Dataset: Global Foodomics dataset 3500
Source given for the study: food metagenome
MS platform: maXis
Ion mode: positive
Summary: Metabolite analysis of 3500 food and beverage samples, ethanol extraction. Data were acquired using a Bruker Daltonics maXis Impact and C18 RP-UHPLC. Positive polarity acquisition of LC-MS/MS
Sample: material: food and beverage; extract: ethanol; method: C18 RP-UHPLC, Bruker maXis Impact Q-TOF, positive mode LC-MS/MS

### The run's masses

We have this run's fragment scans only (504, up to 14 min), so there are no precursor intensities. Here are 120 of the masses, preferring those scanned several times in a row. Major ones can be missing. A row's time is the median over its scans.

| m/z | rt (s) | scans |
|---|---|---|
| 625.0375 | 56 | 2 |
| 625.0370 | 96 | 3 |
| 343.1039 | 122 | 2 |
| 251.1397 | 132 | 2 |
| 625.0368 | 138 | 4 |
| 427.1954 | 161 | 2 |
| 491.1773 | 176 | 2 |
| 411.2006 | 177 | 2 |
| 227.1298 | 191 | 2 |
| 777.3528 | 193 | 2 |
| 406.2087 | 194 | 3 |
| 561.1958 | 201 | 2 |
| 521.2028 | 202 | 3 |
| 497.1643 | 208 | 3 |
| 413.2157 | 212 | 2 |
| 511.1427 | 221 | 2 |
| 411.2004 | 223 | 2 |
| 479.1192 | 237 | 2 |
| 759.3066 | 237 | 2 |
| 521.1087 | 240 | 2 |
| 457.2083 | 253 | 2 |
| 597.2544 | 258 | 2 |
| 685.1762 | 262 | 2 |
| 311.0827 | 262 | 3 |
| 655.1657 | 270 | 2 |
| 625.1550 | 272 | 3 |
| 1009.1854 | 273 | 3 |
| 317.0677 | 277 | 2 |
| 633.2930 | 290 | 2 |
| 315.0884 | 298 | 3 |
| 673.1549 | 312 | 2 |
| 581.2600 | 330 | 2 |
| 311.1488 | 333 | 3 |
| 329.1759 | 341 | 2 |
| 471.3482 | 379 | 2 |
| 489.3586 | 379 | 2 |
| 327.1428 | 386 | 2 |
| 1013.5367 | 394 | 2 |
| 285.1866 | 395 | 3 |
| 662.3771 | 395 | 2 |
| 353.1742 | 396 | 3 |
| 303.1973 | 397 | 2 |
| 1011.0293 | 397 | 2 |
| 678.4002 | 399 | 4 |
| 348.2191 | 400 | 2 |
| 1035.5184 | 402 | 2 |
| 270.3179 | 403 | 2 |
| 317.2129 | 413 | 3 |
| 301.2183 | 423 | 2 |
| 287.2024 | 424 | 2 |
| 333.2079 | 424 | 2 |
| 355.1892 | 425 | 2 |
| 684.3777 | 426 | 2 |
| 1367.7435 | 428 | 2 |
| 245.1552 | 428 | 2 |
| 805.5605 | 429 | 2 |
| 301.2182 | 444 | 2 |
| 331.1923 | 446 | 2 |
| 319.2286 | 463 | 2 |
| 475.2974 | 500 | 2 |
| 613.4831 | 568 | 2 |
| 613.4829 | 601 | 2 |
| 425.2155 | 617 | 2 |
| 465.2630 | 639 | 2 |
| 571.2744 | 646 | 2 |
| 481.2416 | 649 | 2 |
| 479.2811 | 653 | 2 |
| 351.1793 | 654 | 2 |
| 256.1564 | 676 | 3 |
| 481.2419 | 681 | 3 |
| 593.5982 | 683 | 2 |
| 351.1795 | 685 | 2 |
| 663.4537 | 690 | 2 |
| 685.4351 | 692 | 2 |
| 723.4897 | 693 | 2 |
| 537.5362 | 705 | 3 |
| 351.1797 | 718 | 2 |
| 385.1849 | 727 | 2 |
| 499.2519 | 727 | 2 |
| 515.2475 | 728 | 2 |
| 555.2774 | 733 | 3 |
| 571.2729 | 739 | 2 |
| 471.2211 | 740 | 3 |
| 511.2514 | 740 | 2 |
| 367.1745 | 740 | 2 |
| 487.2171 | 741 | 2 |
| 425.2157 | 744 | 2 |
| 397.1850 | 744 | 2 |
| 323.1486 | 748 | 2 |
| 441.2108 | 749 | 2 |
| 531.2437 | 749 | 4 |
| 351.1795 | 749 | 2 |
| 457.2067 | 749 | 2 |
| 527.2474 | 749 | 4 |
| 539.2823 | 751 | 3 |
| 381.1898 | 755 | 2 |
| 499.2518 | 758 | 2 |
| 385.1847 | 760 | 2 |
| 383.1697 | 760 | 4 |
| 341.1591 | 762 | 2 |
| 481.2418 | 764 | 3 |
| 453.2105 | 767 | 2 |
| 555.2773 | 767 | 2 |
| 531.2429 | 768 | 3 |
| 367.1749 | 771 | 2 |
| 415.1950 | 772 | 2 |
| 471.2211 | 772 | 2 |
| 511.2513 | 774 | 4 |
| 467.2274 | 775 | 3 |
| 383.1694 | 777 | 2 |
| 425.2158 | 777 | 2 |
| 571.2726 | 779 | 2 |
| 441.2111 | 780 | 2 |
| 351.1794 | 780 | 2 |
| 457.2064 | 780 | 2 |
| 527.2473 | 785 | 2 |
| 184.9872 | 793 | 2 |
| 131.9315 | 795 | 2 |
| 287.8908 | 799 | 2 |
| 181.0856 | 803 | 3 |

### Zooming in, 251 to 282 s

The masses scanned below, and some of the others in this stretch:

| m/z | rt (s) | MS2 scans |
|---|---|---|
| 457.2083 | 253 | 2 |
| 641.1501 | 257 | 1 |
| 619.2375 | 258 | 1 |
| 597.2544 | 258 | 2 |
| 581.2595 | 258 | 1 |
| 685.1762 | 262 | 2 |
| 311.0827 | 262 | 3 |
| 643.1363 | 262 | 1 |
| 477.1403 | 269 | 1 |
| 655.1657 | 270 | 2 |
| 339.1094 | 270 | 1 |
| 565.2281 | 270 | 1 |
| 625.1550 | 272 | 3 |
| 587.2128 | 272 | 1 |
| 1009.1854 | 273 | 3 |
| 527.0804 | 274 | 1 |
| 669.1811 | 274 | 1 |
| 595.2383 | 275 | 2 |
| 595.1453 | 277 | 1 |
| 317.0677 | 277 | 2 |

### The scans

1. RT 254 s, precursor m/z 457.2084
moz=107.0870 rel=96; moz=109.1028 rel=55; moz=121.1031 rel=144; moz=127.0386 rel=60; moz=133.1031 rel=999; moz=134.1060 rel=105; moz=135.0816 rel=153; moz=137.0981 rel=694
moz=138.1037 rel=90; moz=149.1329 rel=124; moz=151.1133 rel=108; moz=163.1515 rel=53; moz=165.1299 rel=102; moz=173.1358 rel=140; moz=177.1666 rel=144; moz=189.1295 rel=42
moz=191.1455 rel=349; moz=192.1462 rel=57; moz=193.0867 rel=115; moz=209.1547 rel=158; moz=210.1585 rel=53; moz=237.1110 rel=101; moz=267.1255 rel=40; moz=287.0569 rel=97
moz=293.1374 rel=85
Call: Ion C22H33O10+, likely [M+H]+ of C22H32O10; structure open. Class: Fatty Acyls.
Structure candidates for C22H32O10 [M+H]+, most likely first:
  CC1=CC(=O)CC(C)(C)C1C=CC(C)OC1OC(COC(=O)CC(=O)O)C(O)C(O)C1O (in silico): 19%
  none of these: 81%

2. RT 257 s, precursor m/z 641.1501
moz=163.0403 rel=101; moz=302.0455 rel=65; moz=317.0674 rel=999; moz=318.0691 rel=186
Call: Fragments: 317.0674 C16H13O7+, 163.0403 C9H7O3+. Ion C31H29O15+, likely [M]+ of C31H29O15; structure open. Class: Flavonoids.
Structure candidates for C31H29O15 [M]+, most likely first:
  COc1cc(-c2[o+]c3cc(O)cc(O)c3cc2OC2OC(COC(=O)C=Cc3ccc(O)c(O)c3)C(O)C(O)C2O)cc(O)c1O: 46%
  none of these: 54%

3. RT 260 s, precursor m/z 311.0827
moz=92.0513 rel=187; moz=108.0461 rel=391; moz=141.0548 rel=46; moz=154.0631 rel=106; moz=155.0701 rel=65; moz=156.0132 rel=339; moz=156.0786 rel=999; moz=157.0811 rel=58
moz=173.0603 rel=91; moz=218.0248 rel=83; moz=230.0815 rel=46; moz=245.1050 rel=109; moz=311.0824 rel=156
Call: [M+H]+ of C12H14N4O4S, probably Sulfadimethoxine, COc1cc(NS(=O)(=O)c2ccc(N)cc2)nc(OC)n1.
Structure candidates for C12H14N4O4S [M+H]+, most likely first:
  Sulfadimethoxine, COc1cc(NS(=O)(=O)c2ccc(N)cc2)nc(OC)n1: 79%
  sulphamoprine, COc1cc(OC)nc(NS(=O)(=O)c2ccc(N)cc2)n1: 9%
  Sulfadoxine, COc1ncnc(NS(=O)(=O)c2ccc(N)cc2)c1OC: 5%
  none of these: 7%

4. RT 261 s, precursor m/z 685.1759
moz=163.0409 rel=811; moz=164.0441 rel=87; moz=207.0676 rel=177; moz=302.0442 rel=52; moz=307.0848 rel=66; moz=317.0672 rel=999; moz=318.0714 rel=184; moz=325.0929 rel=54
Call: Peaks explained: 317.0672 C16H13O7+, 207.0676 C11H11O4+, 163.0409 C9H7O3+. Composition C33H33O16+; not identified further.

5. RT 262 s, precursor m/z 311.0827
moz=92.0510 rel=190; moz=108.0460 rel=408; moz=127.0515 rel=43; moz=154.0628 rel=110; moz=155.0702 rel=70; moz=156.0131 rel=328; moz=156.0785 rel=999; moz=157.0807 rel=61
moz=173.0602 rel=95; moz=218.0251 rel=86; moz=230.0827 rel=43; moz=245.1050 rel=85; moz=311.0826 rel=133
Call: [M+H]+ of C12H14N4O4S, probably Sulfadimethoxine, COc1cc(NS(=O)(=O)c2ccc(N)cc2)nc(OC)n1.
Structure candidates for C12H14N4O4S [M+H]+, most likely first:
  Sulfadimethoxine, COc1cc(NS(=O)(=O)c2ccc(N)cc2)nc(OC)n1: 79%
  sulphamoprine, COc1cc(OC)nc(NS(=O)(=O)c2ccc(N)cc2)n1: 9%
  Sulfadoxine, COc1ncnc(NS(=O)(=O)c2ccc(N)cc2)c1OC: 5%
  none of these: 7%

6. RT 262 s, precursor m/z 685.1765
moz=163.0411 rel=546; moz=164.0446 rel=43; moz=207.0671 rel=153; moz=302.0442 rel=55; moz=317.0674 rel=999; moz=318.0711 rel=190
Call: Composition C33H33O16+; not identified further.

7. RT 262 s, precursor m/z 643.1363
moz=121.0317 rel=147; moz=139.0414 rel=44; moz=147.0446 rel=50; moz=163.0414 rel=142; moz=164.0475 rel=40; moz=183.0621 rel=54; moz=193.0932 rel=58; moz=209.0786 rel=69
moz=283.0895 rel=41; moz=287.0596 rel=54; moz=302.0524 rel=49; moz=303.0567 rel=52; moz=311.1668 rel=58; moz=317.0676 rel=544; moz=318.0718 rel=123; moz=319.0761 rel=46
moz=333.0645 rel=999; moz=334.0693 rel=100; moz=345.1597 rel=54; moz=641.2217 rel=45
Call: Comes out with scan 3, and the two masses fit one molecule, C12H14N4O4S, as [M+H]+ there and [2M+Na]+ here. That would make the ion C24H28N8NaO8S2+.

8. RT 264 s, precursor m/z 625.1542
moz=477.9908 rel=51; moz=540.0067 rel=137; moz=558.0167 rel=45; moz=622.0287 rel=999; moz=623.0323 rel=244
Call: Best ion formula, uncertain: C31H29O14+. A better scan would help confirm this. Some main peaks are unassigned, so the spectrum may be mixed.

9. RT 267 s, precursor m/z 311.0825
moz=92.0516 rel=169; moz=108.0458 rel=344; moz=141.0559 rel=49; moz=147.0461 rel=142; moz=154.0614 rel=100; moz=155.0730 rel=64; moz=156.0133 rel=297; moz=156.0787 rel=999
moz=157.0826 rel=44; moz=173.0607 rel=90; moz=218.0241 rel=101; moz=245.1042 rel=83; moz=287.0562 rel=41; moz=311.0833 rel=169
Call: [M+H]+ of C12H14N4O4S, probably Sulfadimethoxine, COc1cc(NS(=O)(=O)c2ccc(N)cc2)nc(OC)n1.
Structure candidates for C12H14N4O4S [M+H]+, most likely first:
  Sulfadimethoxine, COc1cc(NS(=O)(=O)c2ccc(N)cc2)nc(OC)n1: 78%
  sulphamoprine, COc1cc(OC)nc(NS(=O)(=O)c2ccc(N)cc2)n1: 9%
  Sulfadoxine, COc1ncnc(NS(=O)(=O)c2ccc(N)cc2)c1OC: 5%
  none of these: 8%

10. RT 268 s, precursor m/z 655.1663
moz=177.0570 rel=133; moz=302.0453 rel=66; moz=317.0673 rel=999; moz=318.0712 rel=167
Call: Composition C32H31O15+; not identified further.

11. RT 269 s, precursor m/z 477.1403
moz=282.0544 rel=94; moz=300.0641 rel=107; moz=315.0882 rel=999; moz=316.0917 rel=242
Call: cirsimarin, C23H24O11, [M+H]+, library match (level 2). SMILES COc1cc2oc(-c3ccc(OC4OC(CO)C(O)C(O)C4O)cc3)cc(=O)c2c(O)c1OC Stereochemistry is not determined.

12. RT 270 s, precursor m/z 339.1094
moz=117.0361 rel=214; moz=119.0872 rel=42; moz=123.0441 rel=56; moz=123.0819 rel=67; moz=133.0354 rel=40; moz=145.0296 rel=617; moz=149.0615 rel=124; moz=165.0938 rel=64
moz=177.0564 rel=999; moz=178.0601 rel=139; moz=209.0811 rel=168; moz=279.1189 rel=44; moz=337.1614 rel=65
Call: Composition C16H19O8+; not identified further.

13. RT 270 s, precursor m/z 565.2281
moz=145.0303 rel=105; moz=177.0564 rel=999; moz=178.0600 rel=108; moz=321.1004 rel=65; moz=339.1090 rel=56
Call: Ion C28H37O12+, likely [M+H]+ of C28H36O12; structure open.
Structure candidates for C28H36O12 [M+H]+, most likely first:
  COc1cc(C=CC(=O)OCC2OC(OCCC=CCC3C(=O)CCC3CC(=O)O)C(O)C(O)C2O)ccc1O: 48%
  none of these: 52%

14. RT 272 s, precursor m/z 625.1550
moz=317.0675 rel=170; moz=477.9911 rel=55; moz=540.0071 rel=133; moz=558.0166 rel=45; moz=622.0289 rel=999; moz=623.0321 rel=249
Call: Composition C31H29O14+; not identified further. A better scan would help confirm this. Some main peaks are unassigned, so the spectrum may be mixed.

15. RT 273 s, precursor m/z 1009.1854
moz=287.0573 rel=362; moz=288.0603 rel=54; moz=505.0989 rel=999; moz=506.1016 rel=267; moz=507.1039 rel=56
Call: Composition C46H41O26+; not identified further. Class: Flavonoids.

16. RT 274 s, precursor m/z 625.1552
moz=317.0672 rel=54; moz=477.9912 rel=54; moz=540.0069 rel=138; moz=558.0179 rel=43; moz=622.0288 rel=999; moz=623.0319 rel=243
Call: Best ion formula, uncertain: C31H29O14+. A better scan would help confirm this. Some main peaks are unassigned, so the spectrum may be mixed.

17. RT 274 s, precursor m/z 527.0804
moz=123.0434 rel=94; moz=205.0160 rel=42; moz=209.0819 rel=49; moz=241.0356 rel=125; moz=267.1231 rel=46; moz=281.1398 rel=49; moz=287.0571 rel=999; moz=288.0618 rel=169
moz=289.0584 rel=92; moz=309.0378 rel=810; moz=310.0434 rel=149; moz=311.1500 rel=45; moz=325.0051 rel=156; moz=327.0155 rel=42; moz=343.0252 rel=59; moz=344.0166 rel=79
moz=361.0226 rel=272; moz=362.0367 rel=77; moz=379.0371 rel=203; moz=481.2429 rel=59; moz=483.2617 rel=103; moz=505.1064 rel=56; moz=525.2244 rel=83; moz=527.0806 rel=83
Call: Assigned ions: 379.0371 C16H11O11+, 309.0378 C15H10NaO6+. Ion C23H20NaO13+, likely [M+Na]+ of C23H20O13; structure open.

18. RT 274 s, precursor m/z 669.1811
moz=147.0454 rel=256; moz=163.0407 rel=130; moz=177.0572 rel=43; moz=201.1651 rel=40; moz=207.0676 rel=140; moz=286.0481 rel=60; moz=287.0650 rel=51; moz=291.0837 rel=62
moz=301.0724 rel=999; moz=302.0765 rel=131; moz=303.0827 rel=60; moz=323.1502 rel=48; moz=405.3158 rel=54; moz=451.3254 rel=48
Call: Ion C33H33O15+, likely [M+H]+ of C33H32O15; structure open.
Structure candidates for C33H32O15 [M+H]+, most likely first:
  COc1cc(-c2cc(=O)c3c(O)cc(OC4OC(COC(=O)C=Cc5cc(OC)c(O)c(OC)c5)C(O)C(O)C4O)cc3o2)ccc1O (in silico): 15%
  COc1cc(C=CC(=O)OCC2OC(Oc3cc4oc(-c5ccc(O)cc5)cc(=O)c4c(O)c3OC)C(O)C(O)C2O)cc(OC)c1O: 7%
  none of these: 78%

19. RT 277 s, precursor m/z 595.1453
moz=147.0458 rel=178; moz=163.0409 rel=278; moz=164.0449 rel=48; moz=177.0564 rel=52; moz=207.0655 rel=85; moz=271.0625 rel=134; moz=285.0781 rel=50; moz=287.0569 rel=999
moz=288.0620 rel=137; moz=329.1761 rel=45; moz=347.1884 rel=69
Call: Best ion formula, uncertain: C30H27O13+.

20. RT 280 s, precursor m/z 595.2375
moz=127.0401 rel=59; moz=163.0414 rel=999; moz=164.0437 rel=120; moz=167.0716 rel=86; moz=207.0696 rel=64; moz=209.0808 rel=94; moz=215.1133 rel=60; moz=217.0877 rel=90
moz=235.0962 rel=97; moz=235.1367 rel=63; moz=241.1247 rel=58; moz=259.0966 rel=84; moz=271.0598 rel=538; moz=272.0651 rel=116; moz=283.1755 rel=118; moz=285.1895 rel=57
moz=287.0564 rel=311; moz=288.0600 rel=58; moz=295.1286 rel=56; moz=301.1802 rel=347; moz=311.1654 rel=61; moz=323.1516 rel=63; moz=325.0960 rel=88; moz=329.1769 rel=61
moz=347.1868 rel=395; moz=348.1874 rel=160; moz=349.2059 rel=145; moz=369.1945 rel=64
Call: Tentative formulas, best first: C24H39N2O15+ 0.21.

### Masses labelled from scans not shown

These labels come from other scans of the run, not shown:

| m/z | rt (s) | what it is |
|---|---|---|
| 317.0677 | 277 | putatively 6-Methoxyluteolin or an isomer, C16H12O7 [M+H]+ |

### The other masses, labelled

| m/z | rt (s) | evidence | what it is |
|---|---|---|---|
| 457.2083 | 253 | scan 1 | probably C22H32O10 [M+H]+ |
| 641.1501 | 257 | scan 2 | probably C31H29O15 [M]+ |
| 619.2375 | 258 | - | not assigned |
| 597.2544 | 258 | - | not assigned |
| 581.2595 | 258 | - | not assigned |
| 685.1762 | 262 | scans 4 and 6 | C33H33O16+ |
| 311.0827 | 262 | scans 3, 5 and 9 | likely Sulfadimethoxine, C12H14N4O4S [M+H]+, often an added standard |
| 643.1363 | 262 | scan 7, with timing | probably [2M+Na]+ of the molecule that gives 311.0827 (likely Sulfadimethoxine), often an added standard |
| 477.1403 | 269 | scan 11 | putatively cirsimarin or an isomer, C23H24O11 [M+H]+ |
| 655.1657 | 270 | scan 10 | C32H31O15+ |
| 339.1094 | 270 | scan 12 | C16H19O8+ |
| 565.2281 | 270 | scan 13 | probably C28H36O12 [M+H]+ |
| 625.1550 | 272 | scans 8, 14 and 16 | tentatively C31H29O14+ (the spectrum may be mixed) |
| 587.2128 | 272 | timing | probably [M+Na]+ of the molecule that gives 565.2281 (C28H36O12) |
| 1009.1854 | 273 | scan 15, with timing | probably [2M+H]+ of the molecule that gives 527.0804 (C23H20O13) |
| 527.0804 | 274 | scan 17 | probably C23H20O13 [M+Na]+ |
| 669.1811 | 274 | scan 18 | probably C33H32O15 [M+H]+ |
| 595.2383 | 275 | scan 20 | not assigned |
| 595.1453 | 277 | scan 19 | tentatively C30H27O13+ |

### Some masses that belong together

- At 262 s, 2 masses probably come from one molecule, likely Sulfadimethoxine (C12H14N4O4S), often an added standard: 311.0827 [M+H]+ and 643.1363 [2M+Na]+.
- At 270 s, 2 masses probably come from one molecule, C28H36O12: 565.2281 [M+H]+ and 587.2128 [M+Na]+.
- At 274 s, 2 masses probably come from one molecule, C23H20O13: 527.0804 [M+Na]+ and 1009.1854 [2M+H]+.